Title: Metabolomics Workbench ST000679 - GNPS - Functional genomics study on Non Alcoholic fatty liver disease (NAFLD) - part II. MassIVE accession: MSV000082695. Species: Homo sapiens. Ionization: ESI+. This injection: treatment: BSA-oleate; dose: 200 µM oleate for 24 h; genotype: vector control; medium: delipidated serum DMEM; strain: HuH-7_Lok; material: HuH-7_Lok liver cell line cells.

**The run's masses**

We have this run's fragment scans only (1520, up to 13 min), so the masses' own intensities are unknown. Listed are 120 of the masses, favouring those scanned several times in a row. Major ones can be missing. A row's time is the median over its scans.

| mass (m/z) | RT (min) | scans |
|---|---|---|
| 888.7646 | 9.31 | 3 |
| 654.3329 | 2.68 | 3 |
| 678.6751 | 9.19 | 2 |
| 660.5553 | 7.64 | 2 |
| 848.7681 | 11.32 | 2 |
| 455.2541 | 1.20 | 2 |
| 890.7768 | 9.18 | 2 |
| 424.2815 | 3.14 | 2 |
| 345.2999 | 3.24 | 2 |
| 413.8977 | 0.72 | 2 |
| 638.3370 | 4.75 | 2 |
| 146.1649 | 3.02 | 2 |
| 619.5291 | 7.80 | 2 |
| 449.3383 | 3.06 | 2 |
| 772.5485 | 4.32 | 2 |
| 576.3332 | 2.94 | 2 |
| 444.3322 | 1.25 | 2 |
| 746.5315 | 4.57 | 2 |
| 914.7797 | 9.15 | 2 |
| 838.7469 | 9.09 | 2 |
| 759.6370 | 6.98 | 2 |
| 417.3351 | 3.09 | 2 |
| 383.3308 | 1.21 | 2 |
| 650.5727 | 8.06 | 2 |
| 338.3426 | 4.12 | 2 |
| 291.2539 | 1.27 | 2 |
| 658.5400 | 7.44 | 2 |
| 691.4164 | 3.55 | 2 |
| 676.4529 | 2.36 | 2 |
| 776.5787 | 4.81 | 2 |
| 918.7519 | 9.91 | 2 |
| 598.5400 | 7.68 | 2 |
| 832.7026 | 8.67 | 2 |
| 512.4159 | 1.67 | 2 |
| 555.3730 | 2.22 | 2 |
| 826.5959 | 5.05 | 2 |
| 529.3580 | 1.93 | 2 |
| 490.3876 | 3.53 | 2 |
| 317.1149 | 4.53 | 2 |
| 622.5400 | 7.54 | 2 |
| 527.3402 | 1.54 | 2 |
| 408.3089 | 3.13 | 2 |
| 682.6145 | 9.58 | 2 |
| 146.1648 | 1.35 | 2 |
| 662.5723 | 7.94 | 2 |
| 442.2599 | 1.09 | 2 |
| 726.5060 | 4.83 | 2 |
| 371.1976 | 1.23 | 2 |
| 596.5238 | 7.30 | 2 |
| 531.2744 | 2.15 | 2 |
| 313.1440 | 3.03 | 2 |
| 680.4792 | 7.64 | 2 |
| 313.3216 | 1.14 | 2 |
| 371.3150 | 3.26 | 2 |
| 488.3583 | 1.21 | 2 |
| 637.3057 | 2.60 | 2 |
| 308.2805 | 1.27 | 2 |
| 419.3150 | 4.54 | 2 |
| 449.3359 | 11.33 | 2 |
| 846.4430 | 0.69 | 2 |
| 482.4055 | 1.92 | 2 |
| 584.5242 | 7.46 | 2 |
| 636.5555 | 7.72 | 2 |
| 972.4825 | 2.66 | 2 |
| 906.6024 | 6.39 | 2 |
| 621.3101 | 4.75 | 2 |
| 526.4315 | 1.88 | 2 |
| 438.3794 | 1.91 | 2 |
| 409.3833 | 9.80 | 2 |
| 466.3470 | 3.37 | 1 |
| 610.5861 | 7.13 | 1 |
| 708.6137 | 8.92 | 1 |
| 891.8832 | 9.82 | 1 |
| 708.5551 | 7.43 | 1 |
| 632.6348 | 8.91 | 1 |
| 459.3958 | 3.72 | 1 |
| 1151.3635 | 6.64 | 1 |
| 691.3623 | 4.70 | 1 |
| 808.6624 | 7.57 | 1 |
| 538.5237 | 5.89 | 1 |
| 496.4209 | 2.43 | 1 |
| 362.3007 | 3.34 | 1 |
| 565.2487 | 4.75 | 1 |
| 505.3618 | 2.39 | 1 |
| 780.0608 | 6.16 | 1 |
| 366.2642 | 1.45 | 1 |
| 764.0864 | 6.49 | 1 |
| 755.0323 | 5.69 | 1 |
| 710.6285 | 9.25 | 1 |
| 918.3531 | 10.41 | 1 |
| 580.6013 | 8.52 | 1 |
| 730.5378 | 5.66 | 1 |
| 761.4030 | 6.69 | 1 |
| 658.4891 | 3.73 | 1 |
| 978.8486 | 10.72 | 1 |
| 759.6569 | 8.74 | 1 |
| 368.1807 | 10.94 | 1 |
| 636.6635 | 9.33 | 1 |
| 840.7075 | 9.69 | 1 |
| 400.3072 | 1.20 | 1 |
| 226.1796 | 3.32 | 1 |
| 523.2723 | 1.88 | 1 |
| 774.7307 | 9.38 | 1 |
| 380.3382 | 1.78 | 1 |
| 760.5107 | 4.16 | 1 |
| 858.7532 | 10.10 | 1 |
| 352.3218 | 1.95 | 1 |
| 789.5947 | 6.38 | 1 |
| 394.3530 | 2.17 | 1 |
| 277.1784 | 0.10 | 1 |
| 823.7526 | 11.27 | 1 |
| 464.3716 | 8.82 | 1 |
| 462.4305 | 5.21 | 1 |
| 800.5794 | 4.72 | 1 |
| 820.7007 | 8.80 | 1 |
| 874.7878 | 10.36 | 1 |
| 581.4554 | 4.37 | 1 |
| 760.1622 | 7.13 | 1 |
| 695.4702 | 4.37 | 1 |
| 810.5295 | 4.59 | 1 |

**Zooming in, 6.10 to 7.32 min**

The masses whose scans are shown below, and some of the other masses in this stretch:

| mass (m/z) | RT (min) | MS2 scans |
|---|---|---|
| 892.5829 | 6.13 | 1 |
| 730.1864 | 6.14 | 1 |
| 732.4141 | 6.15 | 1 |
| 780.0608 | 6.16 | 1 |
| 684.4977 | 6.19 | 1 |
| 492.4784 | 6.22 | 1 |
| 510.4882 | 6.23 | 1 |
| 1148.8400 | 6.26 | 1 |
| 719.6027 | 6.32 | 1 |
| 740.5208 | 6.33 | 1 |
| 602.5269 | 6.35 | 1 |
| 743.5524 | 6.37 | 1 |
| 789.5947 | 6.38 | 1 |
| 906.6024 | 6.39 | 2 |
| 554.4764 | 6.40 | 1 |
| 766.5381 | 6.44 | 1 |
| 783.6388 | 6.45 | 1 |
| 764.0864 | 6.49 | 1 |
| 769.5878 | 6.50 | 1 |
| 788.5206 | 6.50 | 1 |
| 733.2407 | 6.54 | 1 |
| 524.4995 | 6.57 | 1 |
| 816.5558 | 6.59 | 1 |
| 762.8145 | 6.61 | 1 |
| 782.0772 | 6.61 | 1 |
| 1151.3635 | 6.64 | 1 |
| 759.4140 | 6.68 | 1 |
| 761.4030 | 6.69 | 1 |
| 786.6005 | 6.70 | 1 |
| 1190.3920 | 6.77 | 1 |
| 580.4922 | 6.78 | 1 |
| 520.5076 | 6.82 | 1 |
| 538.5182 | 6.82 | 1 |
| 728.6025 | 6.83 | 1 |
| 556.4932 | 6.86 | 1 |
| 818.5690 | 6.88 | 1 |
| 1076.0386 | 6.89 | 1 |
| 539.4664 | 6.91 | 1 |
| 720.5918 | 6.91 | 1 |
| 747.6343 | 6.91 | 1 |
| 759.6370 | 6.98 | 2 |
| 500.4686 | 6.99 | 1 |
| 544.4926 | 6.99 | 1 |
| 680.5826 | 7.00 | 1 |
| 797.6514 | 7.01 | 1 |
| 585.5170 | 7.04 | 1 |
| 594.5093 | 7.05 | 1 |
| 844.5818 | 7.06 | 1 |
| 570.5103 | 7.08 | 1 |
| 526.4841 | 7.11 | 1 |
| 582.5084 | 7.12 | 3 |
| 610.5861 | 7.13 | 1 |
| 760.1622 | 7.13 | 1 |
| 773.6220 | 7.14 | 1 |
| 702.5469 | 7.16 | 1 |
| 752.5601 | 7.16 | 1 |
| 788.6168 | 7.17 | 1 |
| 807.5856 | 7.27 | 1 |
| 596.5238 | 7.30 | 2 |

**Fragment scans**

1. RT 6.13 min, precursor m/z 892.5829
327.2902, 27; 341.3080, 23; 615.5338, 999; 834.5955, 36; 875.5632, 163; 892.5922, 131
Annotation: Probably PI 37:3, C46H83O13P, as [M+NH4]+.
Fragment ions:
m/z 615.5338 C40H71O4+
m/z 875.5632 C46H84O13P+
m/z 892.5922 precursor

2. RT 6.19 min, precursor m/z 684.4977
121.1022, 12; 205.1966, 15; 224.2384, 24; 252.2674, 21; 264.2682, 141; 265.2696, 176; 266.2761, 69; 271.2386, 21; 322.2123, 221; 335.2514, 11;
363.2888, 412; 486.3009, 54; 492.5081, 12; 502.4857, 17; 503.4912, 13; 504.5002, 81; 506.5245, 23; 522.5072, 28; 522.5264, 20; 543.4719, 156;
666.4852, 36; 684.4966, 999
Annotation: Likely formula C38H70NO7P ([M+H]+, ion C38H71NO7P+).
Fragment ions:
m/z 224.2384 C15H30N+
m/z 252.2674 C17H34N+
m/z 264.2682 C18H34N+
m/z 322.2123 C15H33NO4P+
m/z 363.2888 C23H39O3+
m/z 502.4857 C30H64NO4+
m/z 522.5264 C34H68NO2+
m/z 666.4852 C38H69NO6P+
m/z 684.4966 precursor

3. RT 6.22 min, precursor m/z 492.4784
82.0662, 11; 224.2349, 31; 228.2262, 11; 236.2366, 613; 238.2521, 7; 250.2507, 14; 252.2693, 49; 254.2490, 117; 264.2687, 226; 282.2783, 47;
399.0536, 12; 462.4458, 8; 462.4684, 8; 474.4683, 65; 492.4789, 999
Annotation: The ion is C32H62NO2+. Likely class: Sphingolipids.
Fragment ions:
m/z 236.2366 C16H30N+
m/z 252.2693 C17H34N+
m/z 254.2490 C16H32NO+
m/z 264.2687 C18H34N+
m/z 282.2783 C18H36NO+
m/z 474.4683 C32H60NO+
m/z 492.4789 precursor

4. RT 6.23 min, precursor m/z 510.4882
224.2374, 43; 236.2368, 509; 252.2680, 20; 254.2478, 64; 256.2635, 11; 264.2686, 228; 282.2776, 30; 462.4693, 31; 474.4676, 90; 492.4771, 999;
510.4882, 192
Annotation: Tentatively the lipid Cer 32:1;O2 (C32H63NO3, [M+H]+).
Fragment ions:
m/z 224.2374 C15H30N+
m/z 236.2368 C16H30N+
m/z 254.2478 C16H32NO+
m/z 264.2686 C18H34N+
m/z 474.4676 C32H60NO+
m/z 492.4771 C32H62NO2+
m/z 510.4882 precursor

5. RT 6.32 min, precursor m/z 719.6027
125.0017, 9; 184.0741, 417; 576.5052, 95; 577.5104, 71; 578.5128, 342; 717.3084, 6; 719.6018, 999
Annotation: sphingomyelin; SM 35:0;O2; C40H83N2O6P; [M+H]+.
Fragment ions:
m/z 184.0741 C5H15NO4P+
m/z 719.6018 precursor

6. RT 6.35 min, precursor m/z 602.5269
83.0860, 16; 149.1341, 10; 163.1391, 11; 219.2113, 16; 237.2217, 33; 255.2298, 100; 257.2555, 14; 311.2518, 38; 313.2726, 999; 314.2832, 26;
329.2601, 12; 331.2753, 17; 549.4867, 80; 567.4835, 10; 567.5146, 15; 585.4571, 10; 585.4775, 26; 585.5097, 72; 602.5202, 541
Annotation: Ranked ion formulas (unconfirmed): C37H68N3O3+ 0.26. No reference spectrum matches.

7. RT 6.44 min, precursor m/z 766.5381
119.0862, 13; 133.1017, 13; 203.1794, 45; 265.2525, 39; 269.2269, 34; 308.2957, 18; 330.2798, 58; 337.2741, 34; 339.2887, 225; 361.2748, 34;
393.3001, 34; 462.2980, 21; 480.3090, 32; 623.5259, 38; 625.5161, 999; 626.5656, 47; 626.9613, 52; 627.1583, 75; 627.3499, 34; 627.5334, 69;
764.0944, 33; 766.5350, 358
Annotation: phosphatidylethanolamine; PE 38:5; C43H76NO8P; [M+H]+.
Fragment ions:
m/z 203.1794 C15H23+
m/z 330.2798 C22H36NO+
m/z 339.2887 C21H39O3+
m/z 627.5334 C41H71O4+
m/z 766.5350 precursor

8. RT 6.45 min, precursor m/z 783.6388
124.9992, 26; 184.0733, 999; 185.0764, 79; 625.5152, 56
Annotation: Likely formula C45H87N2O6P ([M+H]+, ion C45H88N2O6P+). Likely class: Sphingolipids.
Fragment ions:
m/z 184.0733 C5H15NO4P+

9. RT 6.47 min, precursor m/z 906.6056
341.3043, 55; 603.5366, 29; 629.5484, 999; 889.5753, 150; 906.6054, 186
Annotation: Tentatively the lipid PI 38:3 (C47H85O13P, [M+NH4]+).
Fragment ions:
m/z 341.3043 C21H41O3+
m/z 629.5484 C41H73O4+
m/z 889.5753 C47H86O13P+
m/z 906.6054 precursor

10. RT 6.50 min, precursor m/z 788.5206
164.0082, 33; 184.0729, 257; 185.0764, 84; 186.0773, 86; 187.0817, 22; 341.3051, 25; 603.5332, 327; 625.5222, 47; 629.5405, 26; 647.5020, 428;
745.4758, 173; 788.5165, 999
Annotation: Elutes with scan 7, and together they fit one molecule, C43H76NO8P, as [M+H]+ there and [M+Na]+ here. So this ion is probably C43H76NNaO8P+.
Fragment ions:
m/z 164.0082 C2H8NNaO4P+
m/z 341.3051 C21H41O3+
m/z 625.5222 C41H69O4+
m/z 745.4758 C41H71NaO8P+
m/z 788.5165 precursor

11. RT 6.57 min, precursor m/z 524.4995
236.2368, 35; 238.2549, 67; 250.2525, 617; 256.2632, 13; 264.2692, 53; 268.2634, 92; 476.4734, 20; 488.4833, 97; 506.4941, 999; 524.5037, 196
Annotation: Tentatively the lipid Cer 33:1;O2 (C33H65NO3, [M+H]+).
Fragment ions:
m/z 250.2525 C17H32N+
m/z 264.2692 C18H34N+
m/z 268.2634 C17H34NO+
m/z 488.4833 C33H62NO+
m/z 506.4941 C33H64NO2+
m/z 524.5037 precursor

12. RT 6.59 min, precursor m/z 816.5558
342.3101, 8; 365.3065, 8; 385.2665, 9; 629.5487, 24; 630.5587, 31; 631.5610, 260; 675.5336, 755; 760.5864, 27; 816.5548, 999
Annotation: Lipid: PE 42:8 (C47H78NO8P, [M+H]+).
Fragment ions:
m/z 675.5336 C45H71O4+
m/z 816.5548 precursor

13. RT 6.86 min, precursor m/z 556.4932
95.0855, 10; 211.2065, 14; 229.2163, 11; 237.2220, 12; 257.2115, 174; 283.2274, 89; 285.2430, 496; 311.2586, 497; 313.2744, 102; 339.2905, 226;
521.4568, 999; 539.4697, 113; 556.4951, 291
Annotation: Level 3: DG 30:1 | C33H62O5 | [M+NH4]+.
Fragment ions:
m/z 257.2115 C15H29O3+
m/z 283.2274 C17H31O3+
m/z 285.2430 C17H33O3+
m/z 311.2586 C19H35O3+
m/z 313.2744 C19H37O3+
m/z 339.2905 C21H39O3+
m/z 521.4568 C33H61O4+
m/z 539.4697 C33H63O5+
m/z 556.4951 precursor

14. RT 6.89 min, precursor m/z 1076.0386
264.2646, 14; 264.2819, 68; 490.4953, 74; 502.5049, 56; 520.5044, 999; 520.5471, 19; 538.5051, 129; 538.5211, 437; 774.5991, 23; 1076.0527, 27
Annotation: The ion is C68H135N2O6+. Some main peaks are unassigned, so the spectrum may be mixed.

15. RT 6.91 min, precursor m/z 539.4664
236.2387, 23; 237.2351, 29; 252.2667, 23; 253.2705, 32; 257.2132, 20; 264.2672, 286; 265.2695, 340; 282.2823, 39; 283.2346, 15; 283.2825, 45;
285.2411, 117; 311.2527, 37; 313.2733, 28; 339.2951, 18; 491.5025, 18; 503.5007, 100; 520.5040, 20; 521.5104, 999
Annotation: Appears at about the same time as scan 13, and the two masses fit one molecule, C33H62O5, as [M+NH4]+ there and [M+H]+ here. The ion is then C33H63O5+.

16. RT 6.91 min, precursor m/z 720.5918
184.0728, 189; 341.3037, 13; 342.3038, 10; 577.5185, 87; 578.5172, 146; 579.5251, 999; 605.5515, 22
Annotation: Likely formula C40H82NO7P ([M+H]+, ion C40H83NO7P+). This scan alone may not settle the call.
Fragment ions:
m/z 184.0728 C5H15NO4P+
m/z 577.5185 C37H69O4+

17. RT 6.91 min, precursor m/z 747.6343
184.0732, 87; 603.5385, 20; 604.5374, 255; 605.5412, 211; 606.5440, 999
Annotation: Ranked ion formulas (unconfirmed): C42H88N2O6P+ 0.11. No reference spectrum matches.

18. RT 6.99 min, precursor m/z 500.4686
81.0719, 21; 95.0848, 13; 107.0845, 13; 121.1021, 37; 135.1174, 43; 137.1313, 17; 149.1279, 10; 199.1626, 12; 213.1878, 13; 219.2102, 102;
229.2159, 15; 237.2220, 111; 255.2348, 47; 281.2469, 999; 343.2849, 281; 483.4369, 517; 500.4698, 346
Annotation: Tentative composition C30H62NO4+.

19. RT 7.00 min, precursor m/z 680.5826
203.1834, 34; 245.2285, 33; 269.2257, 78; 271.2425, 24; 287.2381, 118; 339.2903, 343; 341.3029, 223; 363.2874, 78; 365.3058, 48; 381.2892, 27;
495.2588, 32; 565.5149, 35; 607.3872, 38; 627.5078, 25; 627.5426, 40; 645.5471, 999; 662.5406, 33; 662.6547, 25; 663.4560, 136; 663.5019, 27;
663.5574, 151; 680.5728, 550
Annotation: Neutral losses: NH3 to 663.5574, H2O + NH3 to 645.5471. Ranked ion formulas (unconfirmed): C41H78NO6+ 0.87. The first would be C41H74O6 as [M+NH4]+. Under C41H78NO6+: assigned product ions: 663.5574 C41H75O6+, 645.5471 C41H73O5+, 365.3058 C23H41O3+, 363.2874 C23H39O3+, 341.3029 C21H41O3+, 339.2903 C21H39O3+, 287.2381 C20H31O+, 269.2257 C20H29+. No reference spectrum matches.

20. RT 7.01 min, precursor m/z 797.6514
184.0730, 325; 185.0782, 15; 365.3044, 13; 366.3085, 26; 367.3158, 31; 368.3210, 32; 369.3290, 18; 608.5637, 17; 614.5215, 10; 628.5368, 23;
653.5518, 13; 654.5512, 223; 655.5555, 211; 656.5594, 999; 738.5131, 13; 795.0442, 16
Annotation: Probably SM 41:3;O2, C46H89N2O6P, as [M+H]+.
Fragment ions:
m/z 184.0730 C5H15NO4P+

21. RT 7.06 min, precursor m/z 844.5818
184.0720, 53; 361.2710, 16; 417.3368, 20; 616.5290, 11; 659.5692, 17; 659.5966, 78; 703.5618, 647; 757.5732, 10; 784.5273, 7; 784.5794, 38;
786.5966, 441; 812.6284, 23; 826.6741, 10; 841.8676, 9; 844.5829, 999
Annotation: Tentative composition C49H83NO8P+.

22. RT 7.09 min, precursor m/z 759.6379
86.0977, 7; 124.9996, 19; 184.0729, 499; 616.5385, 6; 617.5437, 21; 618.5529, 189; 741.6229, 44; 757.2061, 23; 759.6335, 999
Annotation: sphingomyelin; SM 38:1;O2; C43H87N2O6P; [M+H]+.
Fragment ions:
m/z 184.0729 C5H15NO4P+
m/z 741.6229 C43H86N2O5P+
m/z 759.6335 precursor

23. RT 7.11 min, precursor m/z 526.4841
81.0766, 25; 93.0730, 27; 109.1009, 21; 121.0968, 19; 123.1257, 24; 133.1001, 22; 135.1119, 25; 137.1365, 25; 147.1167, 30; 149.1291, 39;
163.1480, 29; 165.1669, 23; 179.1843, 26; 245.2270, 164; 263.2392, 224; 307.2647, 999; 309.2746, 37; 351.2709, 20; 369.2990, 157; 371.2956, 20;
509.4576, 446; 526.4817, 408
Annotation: Tentative composition C32H64NO4+.

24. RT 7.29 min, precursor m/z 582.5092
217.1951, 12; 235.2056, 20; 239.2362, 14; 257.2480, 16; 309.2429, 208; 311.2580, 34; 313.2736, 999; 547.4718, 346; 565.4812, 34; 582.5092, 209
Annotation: Lipid: DG 16:0_16:2 (C35H64O5, [M+NH4]+).
Fragment ions:
m/z 309.2429 C19H33O3+
m/z 313.2736 C19H37O3+
m/z 547.4718 C35H63O4+
m/z 582.5092 precursor

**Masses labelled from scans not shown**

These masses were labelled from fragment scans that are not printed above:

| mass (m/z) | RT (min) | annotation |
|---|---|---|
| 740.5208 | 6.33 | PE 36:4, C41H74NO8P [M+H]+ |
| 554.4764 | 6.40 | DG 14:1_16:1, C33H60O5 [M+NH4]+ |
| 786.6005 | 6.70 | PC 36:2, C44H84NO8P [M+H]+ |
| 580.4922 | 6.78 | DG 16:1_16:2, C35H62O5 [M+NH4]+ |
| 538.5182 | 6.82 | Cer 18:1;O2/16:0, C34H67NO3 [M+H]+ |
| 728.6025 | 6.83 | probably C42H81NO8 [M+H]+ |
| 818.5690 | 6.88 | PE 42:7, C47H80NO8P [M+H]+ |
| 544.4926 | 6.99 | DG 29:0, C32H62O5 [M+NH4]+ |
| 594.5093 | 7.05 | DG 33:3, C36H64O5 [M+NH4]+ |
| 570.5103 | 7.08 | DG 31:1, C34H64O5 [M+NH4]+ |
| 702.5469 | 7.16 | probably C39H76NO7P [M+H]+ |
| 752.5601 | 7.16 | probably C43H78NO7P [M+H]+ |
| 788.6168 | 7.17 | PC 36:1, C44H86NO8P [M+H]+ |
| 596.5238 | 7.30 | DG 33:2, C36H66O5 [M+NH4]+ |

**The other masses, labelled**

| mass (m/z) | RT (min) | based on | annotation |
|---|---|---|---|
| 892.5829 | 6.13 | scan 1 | likely PI 37:3, C46H83O13P [M+NH4]+ |
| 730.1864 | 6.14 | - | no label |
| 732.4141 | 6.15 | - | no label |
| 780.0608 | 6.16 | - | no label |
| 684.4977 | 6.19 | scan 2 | probably C38H70NO7P [M+H]+ |
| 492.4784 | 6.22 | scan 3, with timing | probably [M+H-H2O]+ of the molecule that gives 510.4882 (tentatively Cer 32:1;O2) |
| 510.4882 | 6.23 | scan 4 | tentatively Cer 32:1;O2, C32H63NO3 [M+H]+ |
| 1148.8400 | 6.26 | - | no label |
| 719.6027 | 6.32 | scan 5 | SM 35:0;O2, C40H83N2O6P [M+H]+ |
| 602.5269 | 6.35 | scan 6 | no label |
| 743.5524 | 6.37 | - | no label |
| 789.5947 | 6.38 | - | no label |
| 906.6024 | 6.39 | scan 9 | tentatively PI 38:3, C47H85O13P [M+NH4]+ |
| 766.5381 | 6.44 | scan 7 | PE 38:5, C43H76NO8P [M+H]+ |
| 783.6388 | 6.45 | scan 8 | probably C45H87N2O6P [M+H]+ |
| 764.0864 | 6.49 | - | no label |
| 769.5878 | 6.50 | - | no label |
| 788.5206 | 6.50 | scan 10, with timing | probably [M+Na]+ of the molecule that gives 766.5381 (PE 38:5) |
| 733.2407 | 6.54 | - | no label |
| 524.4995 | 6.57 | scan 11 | tentatively Cer 33:1;O2, C33H65NO3 [M+H]+ |
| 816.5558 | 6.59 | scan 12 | PE 42:8, C47H78NO8P [M+H]+ |
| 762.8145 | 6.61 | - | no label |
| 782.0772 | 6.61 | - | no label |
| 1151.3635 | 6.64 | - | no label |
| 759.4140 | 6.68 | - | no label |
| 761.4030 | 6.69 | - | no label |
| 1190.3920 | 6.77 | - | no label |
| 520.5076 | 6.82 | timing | probably [M+H-H2O]+ of the molecule that gives 538.5182 (Cer 18:1;O2/16:0) |
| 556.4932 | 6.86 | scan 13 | DG 30:1, C33H62O5 [M+NH4]+ |
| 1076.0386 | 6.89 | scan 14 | probably C68H135N2O6+ (the spectrum may be mixed) |
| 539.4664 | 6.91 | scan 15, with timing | probably [M+H]+ of the molecule that gives 556.4932 (DG 30:1) |
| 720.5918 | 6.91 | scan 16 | probably C40H82NO7P [M+H]+ |
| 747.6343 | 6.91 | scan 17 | no label |
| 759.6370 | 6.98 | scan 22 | SM 38:1;O2, C43H87N2O6P [M+H]+ |
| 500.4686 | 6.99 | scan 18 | tentatively C30H62NO4+ |
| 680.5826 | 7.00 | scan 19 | no label |
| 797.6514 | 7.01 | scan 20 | likely SM 41:3;O2, C46H89N2O6P [M+H]+ |
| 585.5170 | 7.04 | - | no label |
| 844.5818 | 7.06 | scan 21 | tentatively C49H83NO8P+ |
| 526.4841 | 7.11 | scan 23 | tentatively C32H64NO4+ |
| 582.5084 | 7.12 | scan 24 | DG 16:0_16:2, C35H64O5 [M+NH4]+ |
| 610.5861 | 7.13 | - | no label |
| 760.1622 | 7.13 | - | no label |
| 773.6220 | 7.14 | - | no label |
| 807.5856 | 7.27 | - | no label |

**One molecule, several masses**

- At 6.23 min, 2 masses probably come from one molecule, tentatively Cer 32:1;O2 (C32H63NO3): 510.4882 [M+H]+ and 492.4784 [M+H-H2O]+.
- At 6.44 min, 2 masses probably come from one molecule, PE 38:5 (C43H76NO8P): 766.5381 [M+H]+ and 788.5206 [M+Na]+.
- At 6.82 min, 2 masses probably come from one molecule, Cer 18:1;O2/16:0 (C34H67NO3): 538.5182 [M+H]+ and 520.5076 [M+H-H2O]+.
- At 6.86 min, 2 masses probably come from one molecule, DG 30:1 (C33H62O5): 556.4932 [M+NH4]+ and 539.4664 [M+H]+.